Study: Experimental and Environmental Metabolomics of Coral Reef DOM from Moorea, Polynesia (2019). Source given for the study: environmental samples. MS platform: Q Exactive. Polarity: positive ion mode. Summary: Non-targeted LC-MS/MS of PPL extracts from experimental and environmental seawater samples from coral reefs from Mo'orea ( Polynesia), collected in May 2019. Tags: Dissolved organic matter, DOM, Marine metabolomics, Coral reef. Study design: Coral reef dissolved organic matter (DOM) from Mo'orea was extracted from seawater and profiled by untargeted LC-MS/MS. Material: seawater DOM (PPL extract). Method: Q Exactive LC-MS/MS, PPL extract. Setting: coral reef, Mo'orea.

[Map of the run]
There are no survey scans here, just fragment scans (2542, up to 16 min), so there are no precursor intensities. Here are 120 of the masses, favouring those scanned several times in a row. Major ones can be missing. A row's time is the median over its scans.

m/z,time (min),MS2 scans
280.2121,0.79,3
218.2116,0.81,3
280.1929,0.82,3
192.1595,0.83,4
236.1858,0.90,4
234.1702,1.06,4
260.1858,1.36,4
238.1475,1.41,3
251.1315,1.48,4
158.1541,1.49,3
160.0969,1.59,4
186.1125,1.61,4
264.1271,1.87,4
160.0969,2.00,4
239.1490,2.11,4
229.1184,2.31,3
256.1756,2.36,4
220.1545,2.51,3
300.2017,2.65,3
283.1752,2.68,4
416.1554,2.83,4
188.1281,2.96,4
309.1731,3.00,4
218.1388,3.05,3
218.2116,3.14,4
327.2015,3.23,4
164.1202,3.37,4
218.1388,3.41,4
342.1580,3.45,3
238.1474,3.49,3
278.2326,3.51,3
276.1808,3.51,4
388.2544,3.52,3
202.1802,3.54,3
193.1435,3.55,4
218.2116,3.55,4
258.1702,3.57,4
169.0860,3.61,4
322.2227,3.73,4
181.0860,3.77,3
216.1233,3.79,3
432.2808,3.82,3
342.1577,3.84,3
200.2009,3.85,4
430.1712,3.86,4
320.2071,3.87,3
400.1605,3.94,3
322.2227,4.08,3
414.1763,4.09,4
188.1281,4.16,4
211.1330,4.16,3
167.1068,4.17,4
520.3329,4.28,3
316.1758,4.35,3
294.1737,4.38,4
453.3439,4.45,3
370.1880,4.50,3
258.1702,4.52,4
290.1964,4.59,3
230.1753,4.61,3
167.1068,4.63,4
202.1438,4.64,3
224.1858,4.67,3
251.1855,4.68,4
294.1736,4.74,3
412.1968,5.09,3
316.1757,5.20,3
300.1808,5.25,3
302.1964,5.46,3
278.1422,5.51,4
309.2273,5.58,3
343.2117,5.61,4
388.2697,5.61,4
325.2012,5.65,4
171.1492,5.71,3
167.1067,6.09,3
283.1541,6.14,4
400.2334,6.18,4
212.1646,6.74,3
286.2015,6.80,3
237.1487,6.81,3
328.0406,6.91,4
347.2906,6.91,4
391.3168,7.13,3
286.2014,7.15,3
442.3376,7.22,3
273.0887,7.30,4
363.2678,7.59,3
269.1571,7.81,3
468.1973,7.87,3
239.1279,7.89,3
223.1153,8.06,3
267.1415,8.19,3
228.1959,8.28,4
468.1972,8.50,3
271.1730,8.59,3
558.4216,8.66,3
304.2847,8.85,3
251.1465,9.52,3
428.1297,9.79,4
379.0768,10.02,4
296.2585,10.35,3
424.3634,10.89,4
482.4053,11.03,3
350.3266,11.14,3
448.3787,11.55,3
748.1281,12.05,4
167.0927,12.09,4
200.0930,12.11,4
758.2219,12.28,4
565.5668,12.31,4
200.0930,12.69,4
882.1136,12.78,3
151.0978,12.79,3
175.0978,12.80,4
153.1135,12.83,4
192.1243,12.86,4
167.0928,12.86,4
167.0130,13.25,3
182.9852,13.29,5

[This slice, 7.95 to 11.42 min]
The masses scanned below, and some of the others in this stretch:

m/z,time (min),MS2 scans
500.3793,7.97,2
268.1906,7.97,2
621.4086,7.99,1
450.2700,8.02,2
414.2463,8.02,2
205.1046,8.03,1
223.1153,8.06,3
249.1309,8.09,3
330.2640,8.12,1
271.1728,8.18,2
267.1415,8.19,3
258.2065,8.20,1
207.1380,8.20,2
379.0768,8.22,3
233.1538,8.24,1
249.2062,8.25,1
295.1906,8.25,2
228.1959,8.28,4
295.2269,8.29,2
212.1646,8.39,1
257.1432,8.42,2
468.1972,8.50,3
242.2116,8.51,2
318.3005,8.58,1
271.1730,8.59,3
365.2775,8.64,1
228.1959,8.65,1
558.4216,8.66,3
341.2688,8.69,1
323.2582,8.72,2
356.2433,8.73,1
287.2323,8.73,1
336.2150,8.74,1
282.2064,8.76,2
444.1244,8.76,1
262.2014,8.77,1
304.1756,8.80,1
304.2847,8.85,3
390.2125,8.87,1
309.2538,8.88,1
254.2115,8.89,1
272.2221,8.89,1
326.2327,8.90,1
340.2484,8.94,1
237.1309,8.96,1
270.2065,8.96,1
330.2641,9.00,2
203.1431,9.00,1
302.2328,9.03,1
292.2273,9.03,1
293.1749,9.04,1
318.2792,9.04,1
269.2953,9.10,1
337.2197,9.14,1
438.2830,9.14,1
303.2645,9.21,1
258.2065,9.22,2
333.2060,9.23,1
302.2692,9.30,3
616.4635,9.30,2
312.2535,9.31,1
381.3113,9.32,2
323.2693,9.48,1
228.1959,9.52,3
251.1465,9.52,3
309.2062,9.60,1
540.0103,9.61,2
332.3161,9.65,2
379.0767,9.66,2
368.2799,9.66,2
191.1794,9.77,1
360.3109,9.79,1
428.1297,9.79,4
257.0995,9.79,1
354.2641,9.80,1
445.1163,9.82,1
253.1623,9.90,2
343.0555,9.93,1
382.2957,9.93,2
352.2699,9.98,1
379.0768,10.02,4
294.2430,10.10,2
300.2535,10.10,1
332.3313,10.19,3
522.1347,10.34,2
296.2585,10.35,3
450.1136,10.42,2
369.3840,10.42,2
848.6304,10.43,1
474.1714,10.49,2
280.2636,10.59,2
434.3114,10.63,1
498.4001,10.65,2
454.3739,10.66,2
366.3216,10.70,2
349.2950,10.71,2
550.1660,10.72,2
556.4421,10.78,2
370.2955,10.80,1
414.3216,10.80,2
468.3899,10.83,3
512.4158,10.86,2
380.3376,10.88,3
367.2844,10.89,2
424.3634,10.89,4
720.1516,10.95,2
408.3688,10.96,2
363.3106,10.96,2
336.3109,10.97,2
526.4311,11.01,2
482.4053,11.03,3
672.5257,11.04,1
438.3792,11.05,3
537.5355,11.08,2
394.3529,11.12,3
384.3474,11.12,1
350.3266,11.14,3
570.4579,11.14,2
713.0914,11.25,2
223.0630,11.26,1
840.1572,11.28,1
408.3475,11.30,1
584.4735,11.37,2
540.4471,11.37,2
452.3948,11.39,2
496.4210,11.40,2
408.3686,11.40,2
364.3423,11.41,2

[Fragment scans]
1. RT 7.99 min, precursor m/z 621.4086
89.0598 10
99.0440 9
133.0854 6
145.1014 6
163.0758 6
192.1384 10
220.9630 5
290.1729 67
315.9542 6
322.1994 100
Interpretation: Low-mass fragments fit 145.1014 C11H13+, 99.0440 C5H7O2+, 89.0598 C4H9O2+. Candidate ion formulas, none certain: C32H58N2NaO8+, score 0.48.

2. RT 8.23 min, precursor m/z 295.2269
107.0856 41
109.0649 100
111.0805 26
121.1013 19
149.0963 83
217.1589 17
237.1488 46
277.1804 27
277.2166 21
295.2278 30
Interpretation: Ion formula C18H31O3+; adduct and structure open. (p = 1.00).
Peak assignments:
- 295.2278 = precursor
- 277.2166 = C18H29O2+ (loss of H2O)
- 237.1488 = C14H21O3+ (loss of C4H10)
- 217.1589 = C15H21O+
- 149.0963 = C10H13O+
- 111.0805 = C7H11O+
- 109.0649 = C7H9O+
- 107.0856 = C8H11+

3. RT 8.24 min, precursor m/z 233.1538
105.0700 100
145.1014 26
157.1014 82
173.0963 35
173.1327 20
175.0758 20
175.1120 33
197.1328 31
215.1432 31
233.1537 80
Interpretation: Ion formula C15H21O2+; adduct and structure open. (p = 1.00).
Peak assignments:
- 233.1537 = precursor
- 215.1432 = C15H19O+ (loss of H2O)
- 197.1328 = C15H17+ (loss of 2 H2O)
- 175.1120 = C12H15O+ (loss of C3H6O)
- 175.0758 = C11H11O2+ (loss of C4H10)
- 173.1327 = C13H17+ (loss of C2H4O2)
- 173.0963 = C12H13O+ (loss of C3H8O)
- 157.1014 = C12H13+ (loss of C3H8O2)
- 145.1014 = C11H13+ (loss of C4H8O2)
- 105.0700 = C8H9+

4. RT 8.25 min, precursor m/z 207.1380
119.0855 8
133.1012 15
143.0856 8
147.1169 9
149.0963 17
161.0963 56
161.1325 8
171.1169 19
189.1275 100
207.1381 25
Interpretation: Ion formula C13H19O2+; adduct and structure open. (p = 1.00).
Peak assignments:
- 207.1381 = precursor
- 189.1275 = C13H17O+ (loss of H2O)
- 171.1169 = C13H15+ (loss of 2 H2O)
- 161.1325 = C12H17+ (loss of CH2O2)
- 161.0963 = C11H13O+ (loss of C2H6O)
- 149.0963 = C10H13O+ (loss of C3H6O)
- 147.1169 = C11H15+ (loss of C2H4O2)
- 143.0856 = C11H11+
- 133.1012 = C10H13+ (loss of C3H6O2)
- 119.0855 = C9H11+ (loss of C4H8O2)

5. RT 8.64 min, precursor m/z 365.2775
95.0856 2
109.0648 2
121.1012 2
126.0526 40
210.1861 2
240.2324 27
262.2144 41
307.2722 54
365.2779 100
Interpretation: Lauramidopropyl betaine, CCCCCCCCCCCC(=O)NCCC[N+](C)(C)CC(=O)[O-] or a close isomer (C19H38N2O3, [M+Na]+). (p = 0.92). Class: Carboxylic acids and derivatives.
Peak assignments:
- 365.2779 = precursor
- 307.2722 = C17H36N2NaO+ (loss of C2H2O2)
- 262.2144 = C15H29NNaO+
- 240.2324 = C15H30NO+
- 126.0526 = C4H9NNaO2+

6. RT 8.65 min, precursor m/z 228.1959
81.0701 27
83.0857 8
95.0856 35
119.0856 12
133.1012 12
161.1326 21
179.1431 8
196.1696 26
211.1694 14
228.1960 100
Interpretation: Ion formula C13H26NO2+; adduct and structure open. (p = 1.00).
Peak assignments:
- 228.1960 = precursor
- 211.1694 = C13H23O2+ (loss of NH3)
- 196.1696 = C12H22NO+ (loss of CH4O)
- 179.1431 = C12H19O+
- 161.1326 = C12H17+
- 133.1012 = C10H13+
- 119.0856 = C9H11+
- 95.0856 = C7H11+
- 83.0857 = C6H11+
- 81.0701 = C6H9+

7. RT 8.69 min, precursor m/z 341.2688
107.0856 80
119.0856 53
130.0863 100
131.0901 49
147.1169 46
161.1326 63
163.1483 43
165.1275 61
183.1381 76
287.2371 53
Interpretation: Precursor loses 3 H2O to 287.2371. Low-mass fragments fit 165.1275 C11H17O+, 163.1483 C12H19+, 130.0863 C6H12NO2+, 119.0856 C9H11+, 107.0856 C8H11+.

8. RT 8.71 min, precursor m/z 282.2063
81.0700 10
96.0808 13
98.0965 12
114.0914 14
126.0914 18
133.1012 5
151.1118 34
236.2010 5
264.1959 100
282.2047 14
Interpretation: Ion formula C16H28NO3+; adduct and structure open. (p = 1.00).
Peak assignments:
- 282.2047 = precursor
- 264.1959 = C16H26NO2+ (loss of H2O)
- 236.2010 = C15H26NO+ (loss of CH2O2)
- 151.1118 = C10H15O+
- 133.1012 = C10H13+
- 126.0914 = C7H12NO+
- 114.0914 = C6H12NO+
- 98.0965 = C6H12N+
- 96.0808 = C6H10N+
- 81.0700 = C6H9+

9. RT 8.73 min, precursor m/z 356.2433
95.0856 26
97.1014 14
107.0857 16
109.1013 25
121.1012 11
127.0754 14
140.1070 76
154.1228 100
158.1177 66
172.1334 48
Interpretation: Ion formula C19H34NO5+; adduct and structure open. (p = 0.99).
Peak assignments:
- 172.1334 = C9H18NO2+
- 158.1177 = C8H16NO2+
- 154.1228 = C9H16NO+
- 127.0754 = C7H11O2+
- 109.1013 = C8H13+
- 107.0857 = C8H11+
- 97.1014 = C7H13+
- 95.0856 = C7H11+

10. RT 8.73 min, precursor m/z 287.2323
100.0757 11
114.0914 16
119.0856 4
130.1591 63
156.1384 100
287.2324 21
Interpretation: Likely formula C15H30N2O3 ([M+H]+, ion C15H31N2O3+). (p = 0.98).
Peak assignments:
- 287.2324 = precursor
- 156.1384 = C9H18NO+
- 130.1591 = C8H20N+
- 114.0914 = C6H12NO+
- 100.0757 = C5H10NO+

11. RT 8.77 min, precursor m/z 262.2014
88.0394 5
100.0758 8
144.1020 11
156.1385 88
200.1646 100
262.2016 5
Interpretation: Ion formula C13H28NO4+; adduct and structure open. (p = 0.99). Class: Carboxylic acids and derivatives.
Peak assignments:
- 262.2016 = precursor
- 200.1646 = C11H22NO2+ (loss of C2H6O2)
- 156.1385 = C9H18NO+
- 144.1020 = C7H14NO2+
- 100.0758 = C5H10NO+
- 88.0394 = C3H6NO2+

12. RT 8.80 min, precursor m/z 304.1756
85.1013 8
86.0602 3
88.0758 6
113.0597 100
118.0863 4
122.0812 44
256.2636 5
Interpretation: Ion formula C14H26NO6+; adduct and structure open. (p = 1.00). Class: Carboxylic acids and derivatives.
Peak assignments:
- 113.0597 = C6H9O2+
- 85.1013 = C6H13+

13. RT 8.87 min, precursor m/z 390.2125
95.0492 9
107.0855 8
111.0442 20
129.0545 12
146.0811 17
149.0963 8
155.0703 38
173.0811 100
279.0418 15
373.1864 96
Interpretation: Likely formula C18H28O8 ([M+NH4]+, ion C18H32NO8+). (p = 0.95).
Candidates for C18H28O8 [M+NH4]+, with the chance of each:
- O=C1CCCCC(=O)OCCOC(=O)CCCCC(=O)OCCCCO1 (in silico), p=11%
- something else, p=89%
Peak assignments:
- 373.1864 = C18H29O8+ (loss of NH3)
- 173.0811 = C8H13O4+
- 155.0703 = C8H11O3+
- 149.0963 = C10H13O+
- 129.0545 = C6H9O3+
- 111.0442 = C6H7O2+
- 107.0855 = C8H11+
- 95.0492 = C6H7O+

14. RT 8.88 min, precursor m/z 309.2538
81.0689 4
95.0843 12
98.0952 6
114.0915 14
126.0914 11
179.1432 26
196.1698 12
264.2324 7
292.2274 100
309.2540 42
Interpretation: Ion formula C18H33N2O2+; adduct and structure open. (p = 0.98).
Peak assignments:
- 309.2540 = precursor
- 292.2274 = C18H30NO2+ (loss of NH3)
- 264.2324 = C17H30NO+ (loss of CH3NO)
- 196.1698 = C12H22NO+
- 179.1432 = C12H19O+
- 126.0914 = C7H12NO+
- 114.0915 = C6H12NO+

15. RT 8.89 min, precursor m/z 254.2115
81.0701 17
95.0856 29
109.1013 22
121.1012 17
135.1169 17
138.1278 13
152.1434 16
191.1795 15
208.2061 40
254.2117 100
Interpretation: Ion formula C15H28NO2+; adduct and structure open. (p = 0.99).
Peak assignments:
- 254.2117 = precursor
- 208.2061 = C14H26N+ (loss of CH2O2)
- 191.1795 = C14H23+ (loss of CH5NO2)
- 152.1434 = C10H18N+
- 138.1278 = C9H16N+
- 135.1169 = C10H15+
- 109.1013 = C8H13+
- 95.0856 = C7H11+
- 81.0701 = C6H9+

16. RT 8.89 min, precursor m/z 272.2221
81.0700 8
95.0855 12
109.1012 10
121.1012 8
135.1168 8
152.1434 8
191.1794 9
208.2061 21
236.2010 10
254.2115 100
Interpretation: Likely formula C15H29NO3 ([M+H]+, ion C15H30NO3+). (p = 0.98).
Candidates for C15H29NO3 [M+H]+, with the chance of each:
- 15-amino-15-oxopentadecanoic acid, NC(=O)CCCCCCCCCCCCCC(=O)O (in silico), p=16%
- something else, p=84%
Peak assignments:
- 254.2115 = C15H28NO2+ (loss of H2O)
- 236.2010 = C15H26NO+ (loss of 2 H2O)
- 208.2061 = C14H26N+ (loss of CH2O2 + H2O)
- 191.1794 = C14H23+
- 152.1434 = C10H18N+
- 135.1168 = C10H15+
- 109.1012 = C8H13+
- 95.0855 = C7H11+
- 81.0700 = C6H9+

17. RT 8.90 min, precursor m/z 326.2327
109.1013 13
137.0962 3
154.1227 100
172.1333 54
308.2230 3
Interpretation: Ion formula C18H32NO4+; adduct and structure open. (p = 1.00).
Peak assignments:
- 172.1333 = C9H18NO2+
- 154.1227 = C9H16NO+
- 109.1013 = C8H13+

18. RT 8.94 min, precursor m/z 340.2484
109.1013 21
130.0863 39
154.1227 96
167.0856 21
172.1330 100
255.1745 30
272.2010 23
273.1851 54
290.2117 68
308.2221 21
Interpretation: Ion formula C19H34NO4+; adduct and structure open. (p = 0.98).
Peak assignments:
- 308.2221 = C18H30NO3+ (loss of CH4O)
- 290.2117 = C18H28NO2+
- 273.1851 = C18H25O2+
- 272.2010 = C18H26NO+
- 255.1745 = C18H23O+
- 172.1330 = C9H18NO2+
- 167.0856 = C13H11+
- 154.1227 = C9H16NO+
- 130.0863 = C6H12NO2+
- 109.1013 = C8H13+

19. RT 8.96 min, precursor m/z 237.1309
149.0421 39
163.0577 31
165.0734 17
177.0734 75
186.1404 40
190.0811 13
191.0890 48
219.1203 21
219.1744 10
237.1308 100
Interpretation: Ion formula C14H21OS+; adduct and structure open. (p = 0.99).
Peak assignments:
- 237.1308 = precursor
- 219.1203 = C14H19S+ (loss of H2O)
- 191.0890 = C12H15S+ (loss of C2H6O)
- 190.0811 = C12H14S+•
- 186.1404 = C14H18+•
- 177.0734 = C11H13S+ (loss of C3H8O)
- 165.0734 = C10H13S+ (loss of C4H8O)
- 163.0577 = C10H11S+ (loss of C4H10O)
- 149.0421 = C9H9S+ (loss of C5H12O)

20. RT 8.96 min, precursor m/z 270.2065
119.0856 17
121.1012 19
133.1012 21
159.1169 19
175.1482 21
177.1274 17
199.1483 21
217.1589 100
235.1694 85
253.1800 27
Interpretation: Likely formula C15H24O3 ([M+NH4]+, ion C15H28NO3+). (p = 1.00).
Peak assignments:
- 253.1800 = C15H25O3+ (loss of NH3)
- 235.1694 = C15H23O2+ (loss of H2O + NH3)
- 217.1589 = C15H21O+ (loss of 2 H2O + NH3)
- 199.1483 = C15H19+
- 177.1274 = C12H17O+
- 175.1482 = C13H19+
- 159.1169 = C12H15+
- 133.1012 = C10H13+
- 119.0856 = C9H11+

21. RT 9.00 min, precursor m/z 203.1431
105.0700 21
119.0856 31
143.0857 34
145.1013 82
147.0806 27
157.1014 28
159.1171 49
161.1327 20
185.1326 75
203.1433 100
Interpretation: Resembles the [M+H-2H2O]+ spectrum of Dihydrojasmonic Acid (CCCCCC1C(=O)CCC1CC(=O)O, m/z 177.1274); the precursor differs by +C2H2. Ion formula C14H19O+. Reads as C2H2 more (two carbons and a double bond). The link is tentative.
Peak assignments:
- 203.1433 = precursor
- 185.1326 = C14H17+ (loss of H2O)
- 161.1327 = C12H17+ (loss of C2H2O)
- 159.1171 = C12H15+ (loss of C2H4O)
- 157.1014 = C12H13+ (loss of C2H6O)
- 147.0806 = C10H11O+ (loss of C4H8)
- 145.1013 = C11H13+ (loss of C3H6O)
- 143.0857 = C11H11+ (loss of C3H8O)
- 119.0856 = C9H11+ (loss of C5H8O)
- 105.0700 = C8H9+ (loss of C6H10O)

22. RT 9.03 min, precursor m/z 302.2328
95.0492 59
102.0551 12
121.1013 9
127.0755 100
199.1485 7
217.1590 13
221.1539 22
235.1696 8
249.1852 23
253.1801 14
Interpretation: Ion formula C16H32NO4+; adduct and structure open. (p = 0.99).
Peak assignments:
- 253.1801 = C15H25O3+
- 249.1852 = C16H25O2+ (loss of 2 H2O + NH3)
- 235.1696 = C15H23O2+
- 221.1539 = C14H21O2+
- 217.1590 = C15H21O+
- 199.1485 = C15H19+
- 127.0755 = C7H11O2+
- 95.0492 = C6H7O+

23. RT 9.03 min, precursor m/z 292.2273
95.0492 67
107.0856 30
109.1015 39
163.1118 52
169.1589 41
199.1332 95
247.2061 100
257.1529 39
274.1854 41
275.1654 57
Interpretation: Ion formula C18H30NO2+; adduct and structure open. (p = 0.99).
Peak assignments:
- 247.2061 = C17H27O+ (loss of CH3NO)
- 169.1589 = C11H21O+
- 163.1118 = C11H15O+
- 109.1015 = C8H13+
- 107.0856 = C8H11+
- 95.0492 = C6H7O+

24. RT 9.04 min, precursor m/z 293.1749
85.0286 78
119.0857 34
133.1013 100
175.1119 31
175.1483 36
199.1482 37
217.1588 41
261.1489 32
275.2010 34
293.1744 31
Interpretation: Ion formula C17H25O4+; adduct and structure open. (p = 1.00).
Peak assignments:
- 293.1744 = precursor
- 261.1489 = C16H21O3+ (loss of CH4O)
- 217.1588 = C15H21O+ (loss of C2H4O3)
- 199.1482 = C15H19+ (loss of C2H6O4)
- 175.1483 = C13H19+
- 175.1119 = C12H15O+
- 133.1013 = C10H13+
- 119.0857 = C9H11+
- 85.0286 = C4H5O2+

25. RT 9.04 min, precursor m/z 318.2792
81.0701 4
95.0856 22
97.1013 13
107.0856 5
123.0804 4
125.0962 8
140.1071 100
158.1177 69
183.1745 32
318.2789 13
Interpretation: Ion formula C21H36NO+; adduct and structure open. (p = 0.99).
Peak assignments:
- 318.2789 = precursor
- 183.1745 = C12H23O+
- 140.1071 = C8H14NO+
- 125.0962 = C8H13O+
- 123.0804 = C8H11O+
- 107.0856 = C8H11+
- 97.1013 = C7H13+
- 95.0856 = C7H11+
- 81.0701 = C6H9+

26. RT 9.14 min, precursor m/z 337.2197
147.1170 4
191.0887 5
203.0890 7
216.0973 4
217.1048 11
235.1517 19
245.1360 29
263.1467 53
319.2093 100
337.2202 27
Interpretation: Precursor loses H2O to 319.2093. Candidate ion formulas, none certain: C20H33O2S+, score 0.87. If C20H33O2S+: assigned ions: 319.2093 C20H31OS+, 263.1467 C16H23OS+, 235.1517 C15H23S+, 191.0887 C12H15S+.

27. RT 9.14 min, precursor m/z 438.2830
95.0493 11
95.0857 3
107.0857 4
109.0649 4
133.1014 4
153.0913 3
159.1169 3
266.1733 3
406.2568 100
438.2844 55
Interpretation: Ion formula probably C22H41NNaO6+. Another ion of the same compound would help confirm this. (p = 0.61).
Peak assignments:
- 438.2844 = precursor
- 406.2568 = C21H37NNaO5+ (loss of CH4O)
- 109.0649 = C7H9O+
- 95.0493 = C6H7O+

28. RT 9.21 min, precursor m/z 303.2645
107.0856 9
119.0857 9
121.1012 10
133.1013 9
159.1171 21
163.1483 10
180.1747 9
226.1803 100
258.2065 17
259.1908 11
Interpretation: Ion formula probably C16H35N2O3+. Another ion of the same compound would help confirm this. (p = 0.70).
Peak assignments:
- 258.2065 = C14H28NO3+ (loss of C2H7N)
- 226.1803 = C13H24NO2+
- 163.1483 = C12H19+
- 159.1171 = C12H15+
- 133.1013 = C10H13+
- 119.0857 = C9H11+
- 107.0856 = C8H11+

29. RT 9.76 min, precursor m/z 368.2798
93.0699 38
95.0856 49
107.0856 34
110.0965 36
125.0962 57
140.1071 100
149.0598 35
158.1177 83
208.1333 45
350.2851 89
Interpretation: Ion formula C21H38NO4+; adduct and structure open. (p = 0.91).
Peak assignments:
- 208.1333 = C12H18NO2+
- 158.1177 = C8H16NO2+
- 149.0598 = C9H9O2+
- 140.1071 = C8H14NO+
- 125.0962 = C8H13O+
- 110.0965 = C7H12N+
- 107.0856 = C8H11+
- 95.0856 = C7H11+
- 93.0699 = C7H9+

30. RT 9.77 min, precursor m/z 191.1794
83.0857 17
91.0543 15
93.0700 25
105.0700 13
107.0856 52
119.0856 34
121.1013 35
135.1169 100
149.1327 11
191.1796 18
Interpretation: Ion formula C14H23+; adduct and structure open. (p = 1.00).
Peak assignments:
- 191.1796 = precursor
- 149.1327 = C11H17+ (loss of C3H6)
- 135.1169 = C10H15+ (loss of C4H8)
- 119.0856 = C9H11+ (loss of C5H12)
- 107.0856 = C8H11+ (loss of C6H12)
- 105.0700 = C8H9+ (loss of C6H14)
- 93.0700 = C7H9+ (loss of C7H14)
- 91.0543 = C7H7+
- 83.0857 = C6H11+

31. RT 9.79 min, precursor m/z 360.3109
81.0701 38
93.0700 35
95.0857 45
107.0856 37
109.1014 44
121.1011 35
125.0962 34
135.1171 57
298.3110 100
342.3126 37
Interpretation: Ion formula C20H42NO4+; adduct and structure open. (p = 0.94).
Peak assignments:
- 298.3110 = C19H40NO+ (loss of CH2O3)
- 135.1171 = C10H15+
- 125.0962 = C8H13O+
- 109.1014 = C8H13+
- 107.0856 = C8H11+
- 95.0857 = C7H11+
- 93.0700 = C7H9+
- 81.0701 = C6H9+

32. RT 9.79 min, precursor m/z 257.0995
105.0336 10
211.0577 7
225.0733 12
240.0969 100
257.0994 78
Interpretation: Likely formula C16H16OS ([M+H]+, ion C16H17OS+). (p = 0.90).
Candidates for C16H16OS [M+H]+, with the chance of each:
- 3-ethyl-8-methyl-6H-benzo[c]thiochromene 5-oxide, CCc1ccc2c(c1)S(=O)Cc1cc(C)ccc1-2, p=4%
- 2,9,9-trimethylthioxanthene 10-oxide, Cc1ccc2c(c1)C(C)(C)c1ccccc1S2=O, p=3%
- CCc1ccc2c(c1)S(=O)c1cc(CC)ccc1-2 (in silico), p=3%
- something else, p=90%
Peak assignments:
- 257.0994 = precursor
- 240.0969 = C16H16S+•
- 225.0733 = C15H13S+ (loss of CH4O)
- 211.0577 = C14H11S+ (loss of C2H6O)
- 105.0336 = C7H5O+

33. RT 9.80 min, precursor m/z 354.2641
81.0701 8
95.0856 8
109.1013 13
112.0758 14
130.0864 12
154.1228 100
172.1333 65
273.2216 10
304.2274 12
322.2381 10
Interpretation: Ion formula C20H36NO4+; adduct and structure open. (p = 0.99).
Peak assignments:
- 322.2381 = C19H32NO3+ (loss of CH4O)
- 304.2274 = C19H30NO2+
- 273.2216 = C19H29O+
- 172.1333 = C9H18NO2+
- 154.1228 = C9H16NO+
- 130.0864 = C6H12NO2+
- 112.0758 = C6H10NO+
- 109.1013 = C8H13+
- 95.0856 = C7H11+
- 81.0701 = C6H9+

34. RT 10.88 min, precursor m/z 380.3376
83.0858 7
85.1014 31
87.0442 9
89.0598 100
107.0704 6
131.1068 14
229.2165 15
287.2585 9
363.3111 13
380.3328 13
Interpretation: 3,6,9,12-Tetraoxatetracosan-1-ol, CCCCCCCCCCCCOCCOCCOCCOCCO or a close isomer (C20H42O5, [M+NH4]+). (p = 0.92). Class: Organooxygen compounds.
Candidates for C20H42O5 [M+NH4]+, with the chance of each:
- 3,6,9,12-Tetraoxatetracosan-1-ol, CCCCCCCCCCCCOCCOCCOCCOCCO, p=33%
- CCCCCCCCCCOCCOCCOCC(C)OCC(C)O (in silico), p=7%
- something else, p=60%
Peak assignments:
- 363.3111 = C20H43O5+ (loss of NH3)
- 287.2585 = C17H35O3+
- 131.1068 = C7H15O2+
- 107.0704 = C4H11O3+
- 87.0442 = C4H7O2+
- 85.1014 = C6H13+
- 83.0858 = C6H11+

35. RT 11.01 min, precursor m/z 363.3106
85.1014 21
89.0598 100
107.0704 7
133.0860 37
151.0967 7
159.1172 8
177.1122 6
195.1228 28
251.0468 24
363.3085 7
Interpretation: Elutes with scan 34, and together they fit one molecule, C20H42O5, as [M+NH4]+ there and [M+H]+ here. Tentatively 3,6,9,12-Tetraoxatetracosan-1-ol, CCCCCCCCCCCCOCCOCCOCCOCCO or a related isomer (C20H42O5, [M+H]+). (p = 0.57). Class: Organooxygen compounds.
Candidates for C20H42O5 [M+H]+, with the chance of each:
- 3,6,9,12-Tetraoxatetracosan-1-ol, CCCCCCCCCCCCOCCOCCOCCOCCO, p=30%
- 2-[2-[2-[2-(3-methylundecoxy)ethoxy]ethoxy]ethoxy]ethanol, CCCCCCCCC(C)CCOCCOCCOCCOCCO, p=3%
- something else, p=67%
Peak assignments:
- 363.3085 = precursor
- 195.1228 = C8H19O5+
- 159.1172 = C12H15+
- 151.0967 = C6H15O4+
- 107.0704 = C4H11O3+
- 85.1014 = C6H13+

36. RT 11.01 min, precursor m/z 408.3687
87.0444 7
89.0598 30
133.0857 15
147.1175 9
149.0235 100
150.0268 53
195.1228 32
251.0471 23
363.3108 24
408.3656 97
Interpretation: Precursor loses C2H7N to 363.3108. Low-mass fragments fit 147.1175 C11H15+, 133.0857 C6H13O3+, 89.0598 C4H9O2+, 87.0444 C4H7O2+. Commonly read as 133.0857 (polyethylene glycol unit), 89.0598 (polyethylene glycol unit), though other structures fit.

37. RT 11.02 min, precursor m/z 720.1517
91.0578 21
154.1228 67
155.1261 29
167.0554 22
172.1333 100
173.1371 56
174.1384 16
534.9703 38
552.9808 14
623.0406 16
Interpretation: Low-mass fragments fit 172.1333 C9H18NO2+, 154.1228 C9H16NO+.

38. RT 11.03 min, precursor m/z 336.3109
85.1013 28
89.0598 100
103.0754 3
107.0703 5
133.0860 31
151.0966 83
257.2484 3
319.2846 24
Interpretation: [M+NH4]+ of C18H38O4; probably Triethylene Glycol Monododecyl Ether, CCCCCCCCCCCCOCCOCCOCCO or a near isomer. (p = 0.72). Class: Organooxygen compounds.
Peak assignments:
- 319.2846 = C18H39O4+ (loss of NH3)
- 151.0966 = C6H15O4+
- 107.0703 = C4H11O3+
- 85.1013 = C6H13+

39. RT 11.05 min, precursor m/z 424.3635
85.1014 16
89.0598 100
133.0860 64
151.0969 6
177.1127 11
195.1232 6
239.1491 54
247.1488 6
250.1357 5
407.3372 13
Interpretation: [M+NH4]+ of C22H46O6; probably Laureth-5, CCCCCCCCCCCCOCCOCCOCCOCCOCCO or a near isomer. (p = 0.79). Class: Organooxygen compounds.
Peak assignments:
- 407.3372 = C22H47O6+ (loss of NH3)
- 239.1491 = C10H23O6+
- 195.1232 = C8H19O5+
- 151.0969 = C6H15O4+
- 85.1014 = C6H13+

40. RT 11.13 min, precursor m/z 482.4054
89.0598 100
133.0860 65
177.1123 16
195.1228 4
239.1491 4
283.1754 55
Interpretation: Likely formula C25H52O7 ([M+NH4]+, ion C25H56NO7+). (p = 0.89). Class: Organooxygen compounds.
Candidates for C25H52O7 [M+NH4]+, with the chance of each:
- CCCCCCCCCCCCCOCCOCCOCCOCCOCCOCCO, p=27%
- CCCCCCCCCCCC(C)OCCOCCOCCOCCOCCOCCO (in silico), p=8%
- something else, p=65%
Peak assignments:
- 283.1754 = C12H27O7+
- 195.1228 = C8H19O5+

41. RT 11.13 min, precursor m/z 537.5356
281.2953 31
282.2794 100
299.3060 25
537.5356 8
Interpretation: [M+H]+ of C34H68N2O2; probably N-[2-(hexadecanoylamino)ethyl]hexadecanamide, CCCCCCCCCCCCCCCC(=O)NCCNC(=O)CCCCCCCCCCCCCCC or a near isomer. (p = 0.73). Class: Fatty Acyls.
Peak assignments:
- 537.5356 = precursor
- 299.3060 = C18H39N2O+
- 282.2794 = C18H36NO+
- 281.2953 = C18H37N2+

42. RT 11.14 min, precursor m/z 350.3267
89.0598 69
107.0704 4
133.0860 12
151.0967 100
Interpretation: Tentatively 2-[2-(2-tridecoxyethoxy)ethoxy]ethanol, CCCCCCCCCCCCCOCCOCCOCCO or a related isomer (C19H40O4, [M+NH4]+). (p = 0.50). Class: Organooxygen compounds.
Peak assignments:
- 151.0967 = C6H15O4+
- 107.0704 = C4H11O3+

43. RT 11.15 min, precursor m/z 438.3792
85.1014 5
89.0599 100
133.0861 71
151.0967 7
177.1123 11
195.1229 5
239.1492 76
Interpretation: Likely formula C23H48O6 ([M+NH4]+, ion C23H52NO6+). (p = 0.89). Class: Organooxygen compounds.
Candidates for C23H48O6 [M+NH4]+, with the chance of each:
- 2-[2-[2-[2-(2-tridecoxyethoxy)ethoxy]ethoxy]ethoxy]ethanol, CCCCCCCCCCCCCOCCOCCOCCOCCOCCO, p=20%
- CCCCCCCCCCCC(C)OCCOCCOCCOCCOCCO (in silico), p=11%
- something else, p=69%
Peak assignments:
- 239.1492 = C10H23O6+
- 195.1229 = C8H19O5+
- 151.0967 = C6H15O4+
- 85.1014 = C6H13+

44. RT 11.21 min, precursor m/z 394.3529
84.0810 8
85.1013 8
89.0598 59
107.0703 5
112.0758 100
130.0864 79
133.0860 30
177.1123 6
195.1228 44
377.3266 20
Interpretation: Ion formula probably C21H48NO5+. (p = 0.76).
Peak assignments:
- 377.3266 = C21H45O5+ (loss of NH3)
- 195.1228 = C8H19O5+
- 107.0703 = C4H11O3+
- 85.1013 = C6H13+

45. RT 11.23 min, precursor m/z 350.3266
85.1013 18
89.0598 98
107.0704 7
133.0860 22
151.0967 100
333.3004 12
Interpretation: Tentatively 2-[2-(2-tridecoxyethoxy)ethoxy]ethanol, CCCCCCCCCCCCCOCCOCCOCCO or a related isomer (C19H40O4, [M+NH4]+). (p = 0.56). Class: Organooxygen compounds.
Peak assignments:
- 333.3004 = C19H41O4+ (loss of NH3)
- 151.0967 = C6H15O4+
- 107.0704 = C4H11O3+
- 85.1013 = C6H13+

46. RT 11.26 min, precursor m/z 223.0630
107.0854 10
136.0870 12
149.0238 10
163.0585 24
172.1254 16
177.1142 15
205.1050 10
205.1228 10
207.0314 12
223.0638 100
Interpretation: Low-mass fragments fit 136.0870 C7H10N3+, 107.0854 C8H11+.

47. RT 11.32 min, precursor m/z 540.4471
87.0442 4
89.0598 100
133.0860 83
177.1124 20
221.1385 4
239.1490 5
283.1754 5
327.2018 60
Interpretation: Tentatively CCCCCCCCCCCCCCOCCOCCOCCOCCOCCOCCOCCO or a related isomer (C28H58O8, [M+NH4]+). (p = 0.61). Class: Organooxygen compounds.
Peak assignments:
- 327.2018 = C14H31O8+
- 283.1754 = C12H27O7+
- 239.1490 = C10H23O6+
- 87.0442 = C4H7O2+

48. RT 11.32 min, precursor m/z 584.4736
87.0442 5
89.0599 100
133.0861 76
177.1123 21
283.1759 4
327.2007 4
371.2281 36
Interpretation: Tentatively CCCCCCCCCCCCCCOCCOCCOCCOCCOCCOCCOCCOCCO or a related isomer (C30H62O9, [M+NH4]+). (p = 0.60). Class: Organooxygen compounds.
Peak assignments:
- 371.2281 = C16H35O9+
- 283.1759 = C12H27O7+
- 177.1123 = C8H17O4+
- 133.0861 = C6H13O3+
- 89.0599 = C4H9O2+
- 87.0442 = C4H7O2+

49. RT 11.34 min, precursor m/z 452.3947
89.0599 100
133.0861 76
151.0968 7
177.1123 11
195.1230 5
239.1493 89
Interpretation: [M+NH4]+ of C24H50O6; probably CCCCCCCCCCCCCCOCCOCCOCCOCCOCCO or a near isomer. (p = 0.75). Class: Organooxygen compounds.
Peak assignments:
- 239.1493 = C10H23O6+
- 195.1230 = C8H19O5+
- 151.0968 = C6H15O4+

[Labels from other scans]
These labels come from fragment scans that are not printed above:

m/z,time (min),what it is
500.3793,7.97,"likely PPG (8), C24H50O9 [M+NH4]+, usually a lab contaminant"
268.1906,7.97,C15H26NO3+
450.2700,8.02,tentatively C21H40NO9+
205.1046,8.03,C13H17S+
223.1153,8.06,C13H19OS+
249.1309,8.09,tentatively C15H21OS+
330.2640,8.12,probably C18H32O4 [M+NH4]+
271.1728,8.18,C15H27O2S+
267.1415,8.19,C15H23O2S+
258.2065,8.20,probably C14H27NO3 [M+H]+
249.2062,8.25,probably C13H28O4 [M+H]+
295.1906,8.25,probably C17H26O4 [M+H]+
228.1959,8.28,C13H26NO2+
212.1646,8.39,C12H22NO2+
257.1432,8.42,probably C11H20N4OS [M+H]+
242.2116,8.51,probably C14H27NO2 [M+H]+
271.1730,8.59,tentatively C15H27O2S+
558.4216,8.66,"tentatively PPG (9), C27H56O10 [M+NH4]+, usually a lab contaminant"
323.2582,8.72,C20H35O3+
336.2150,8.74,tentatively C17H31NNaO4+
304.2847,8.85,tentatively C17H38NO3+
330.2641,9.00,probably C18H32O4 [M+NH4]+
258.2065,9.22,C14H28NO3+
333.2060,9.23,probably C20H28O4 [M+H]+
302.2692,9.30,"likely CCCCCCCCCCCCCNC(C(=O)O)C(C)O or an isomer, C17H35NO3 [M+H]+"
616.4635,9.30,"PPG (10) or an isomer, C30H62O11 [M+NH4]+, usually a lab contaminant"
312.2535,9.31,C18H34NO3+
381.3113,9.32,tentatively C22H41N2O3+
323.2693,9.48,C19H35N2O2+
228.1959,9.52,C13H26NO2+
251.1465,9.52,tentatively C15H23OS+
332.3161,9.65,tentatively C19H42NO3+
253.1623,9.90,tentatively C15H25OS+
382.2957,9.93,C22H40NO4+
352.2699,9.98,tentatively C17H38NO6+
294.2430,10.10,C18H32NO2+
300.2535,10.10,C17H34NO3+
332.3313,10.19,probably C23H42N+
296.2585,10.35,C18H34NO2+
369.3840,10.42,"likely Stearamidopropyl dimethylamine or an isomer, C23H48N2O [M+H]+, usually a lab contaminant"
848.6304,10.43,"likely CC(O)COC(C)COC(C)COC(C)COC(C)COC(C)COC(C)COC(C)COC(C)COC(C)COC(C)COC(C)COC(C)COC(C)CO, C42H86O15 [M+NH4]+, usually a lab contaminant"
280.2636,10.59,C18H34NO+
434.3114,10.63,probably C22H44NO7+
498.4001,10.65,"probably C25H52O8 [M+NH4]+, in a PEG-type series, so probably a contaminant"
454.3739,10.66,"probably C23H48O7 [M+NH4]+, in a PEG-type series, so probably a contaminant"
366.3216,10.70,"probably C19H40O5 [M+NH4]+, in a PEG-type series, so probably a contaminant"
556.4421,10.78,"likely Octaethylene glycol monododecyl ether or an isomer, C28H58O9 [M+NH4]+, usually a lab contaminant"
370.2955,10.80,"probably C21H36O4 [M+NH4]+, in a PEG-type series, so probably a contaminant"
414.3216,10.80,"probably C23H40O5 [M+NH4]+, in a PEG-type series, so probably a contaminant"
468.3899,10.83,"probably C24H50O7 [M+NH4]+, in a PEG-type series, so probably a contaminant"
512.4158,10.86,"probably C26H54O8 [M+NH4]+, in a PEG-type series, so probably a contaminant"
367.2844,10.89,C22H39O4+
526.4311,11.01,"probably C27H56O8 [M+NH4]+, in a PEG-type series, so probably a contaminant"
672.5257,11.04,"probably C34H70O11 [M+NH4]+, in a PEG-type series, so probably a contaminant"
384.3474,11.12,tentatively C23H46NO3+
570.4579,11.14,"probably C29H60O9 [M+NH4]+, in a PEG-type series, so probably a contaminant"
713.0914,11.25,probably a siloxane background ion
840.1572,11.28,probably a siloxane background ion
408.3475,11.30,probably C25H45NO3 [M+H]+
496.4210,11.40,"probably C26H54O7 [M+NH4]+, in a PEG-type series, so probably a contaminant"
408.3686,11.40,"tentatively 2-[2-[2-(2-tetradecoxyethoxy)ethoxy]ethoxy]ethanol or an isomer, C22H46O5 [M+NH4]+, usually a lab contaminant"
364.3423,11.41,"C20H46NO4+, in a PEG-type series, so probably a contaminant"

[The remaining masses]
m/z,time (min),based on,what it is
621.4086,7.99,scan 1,not assigned
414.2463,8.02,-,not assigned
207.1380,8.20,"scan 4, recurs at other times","C13H19O2+ (perhaps background, or a peak's tail)"
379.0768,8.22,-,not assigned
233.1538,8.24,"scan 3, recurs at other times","C15H21O2+ (perhaps background, or a peak's tail)"
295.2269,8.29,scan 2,C18H31O3+
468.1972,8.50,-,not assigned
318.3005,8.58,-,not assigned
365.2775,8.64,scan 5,"Lauramidopropyl betaine or an isomer, C19H38N2O3 [M+Na]+, usually a lab contaminant"
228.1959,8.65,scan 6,C13H26NO2+
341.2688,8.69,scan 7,not assigned
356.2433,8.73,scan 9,C19H34NO5+
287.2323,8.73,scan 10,probably C15H30N2O3 [M+H]+
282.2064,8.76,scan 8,C16H28NO3+
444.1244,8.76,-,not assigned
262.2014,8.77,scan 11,C13H28NO4+
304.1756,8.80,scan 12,C14H26NO6+
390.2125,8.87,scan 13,probably C18H28O8 [M+NH4]+
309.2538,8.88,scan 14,C18H33N2O2+
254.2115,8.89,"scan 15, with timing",probably [M+H-H2O]+ of the molecule that gives 272.2221 (C15H29NO3)
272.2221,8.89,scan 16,probably C15H29NO3 [M+H]+
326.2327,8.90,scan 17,C18H32NO4+
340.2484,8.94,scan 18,C19H34NO4+
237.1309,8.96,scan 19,C14H21OS+
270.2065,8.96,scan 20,probably C15H24O3 [M+NH4]+
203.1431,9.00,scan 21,C14H19O+
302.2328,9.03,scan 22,C16H32NO4+
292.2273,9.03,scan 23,C18H30NO2+
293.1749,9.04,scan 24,C17H25O4+
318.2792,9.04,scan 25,C21H36NO+
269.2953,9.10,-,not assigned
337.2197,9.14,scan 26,not assigned
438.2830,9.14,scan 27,tentatively C22H41NNaO6+
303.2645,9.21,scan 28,tentatively C16H35N2O3+
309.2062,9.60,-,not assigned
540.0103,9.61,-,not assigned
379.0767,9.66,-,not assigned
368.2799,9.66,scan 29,C21H38NO4+
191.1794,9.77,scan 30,C14H23+
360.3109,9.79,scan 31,C20H42NO4+
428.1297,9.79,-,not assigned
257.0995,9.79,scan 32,probably C16H16OS [M+H]+
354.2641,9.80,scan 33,C20H36NO4+
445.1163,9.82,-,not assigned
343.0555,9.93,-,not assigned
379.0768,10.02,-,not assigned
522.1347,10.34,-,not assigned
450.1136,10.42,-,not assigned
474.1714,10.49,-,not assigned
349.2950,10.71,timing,"probably [M+H]+ of the molecule that gives 366.3216 (C19H40O5), in a PEG-type series, so probably a contaminant"
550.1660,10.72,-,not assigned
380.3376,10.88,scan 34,"3,6,9,12-Tetraoxatetracosan-1-ol or an isomer, C20H42O5 [M+NH4]+, usually a lab contaminant"
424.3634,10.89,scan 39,"likely Laureth-5 or an isomer, C22H46O6 [M+NH4]+, usually a lab contaminant"
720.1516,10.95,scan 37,not assigned
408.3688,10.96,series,"likely a PEG-type polymer or detergent, one of a series with steps of C2H4O"
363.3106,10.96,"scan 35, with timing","probably [M+H]+ of the molecule that gives 380.3376 (3,6,9,12-Tetraoxatetracosan-1-ol or an isomer), usually a lab contaminant"
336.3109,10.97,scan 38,"likely Triethylene Glycol Monododecyl Ether or an isomer, C18H38O4 [M+NH4]+, usually a lab contaminant"
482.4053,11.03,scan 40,"probably C25H52O7 [M+NH4]+, in a PEG-type series, so probably a contaminant"
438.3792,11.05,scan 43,"probably C23H48O6 [M+NH4]+, in a PEG-type series, so probably a contaminant"
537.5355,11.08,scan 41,"likely N-[2-(hexadecanoylamino)ethyl]hexadecanamide or an isomer, C34H68N2O2 [M+H]+, usually a lab contaminant"
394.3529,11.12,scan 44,"tentatively C21H48NO5+, in a PEG-type series, so probably a contaminant"
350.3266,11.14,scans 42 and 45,"tentatively 2-[2-(2-tridecoxyethoxy)ethoxy]ethanol or an isomer, C19H40O4 [M+NH4]+, usually a lab contaminant"
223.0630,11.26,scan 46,not assigned
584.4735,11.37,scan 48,"tentatively CCCCCCCCCCCCCCOCCOCCOCCOCCOCCOCCOCCOCCO or an isomer, C30H62O9 [M+NH4]+, usually a lab contaminant"
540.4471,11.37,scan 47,"tentatively CCCCCCCCCCCCCCOCCOCCOCCOCCOCCOCCOCCO or an isomer, C28H58O8 [M+NH4]+, usually a lab contaminant"
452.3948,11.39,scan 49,"likely CCCCCCCCCCCCCCOCCOCCOCCOCCOCCO or an isomer, C24H50O6 [M+NH4]+, usually a lab contaminant"

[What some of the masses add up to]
- At 8.89 min, 2 masses probably come from one molecule, C15H29NO3: 272.2221 [M+H]+ and 254.2115 [M+H-H2O]+.
- At 10.70 min, 2 masses probably come from one molecule, C19H40O5, in a PEG-type series, so probably a contaminant: 366.3216 [M+NH4]+ and 349.2950 [M+H]+.
- At 10.88 min, 2 masses probably come from one molecule, 3,6,9,12-Tetraoxatetracosan-1-ol or an isomer (C20H42O5), usually a lab contaminant: 380.3376 [M+NH4]+ and 363.3106 [M+H]+.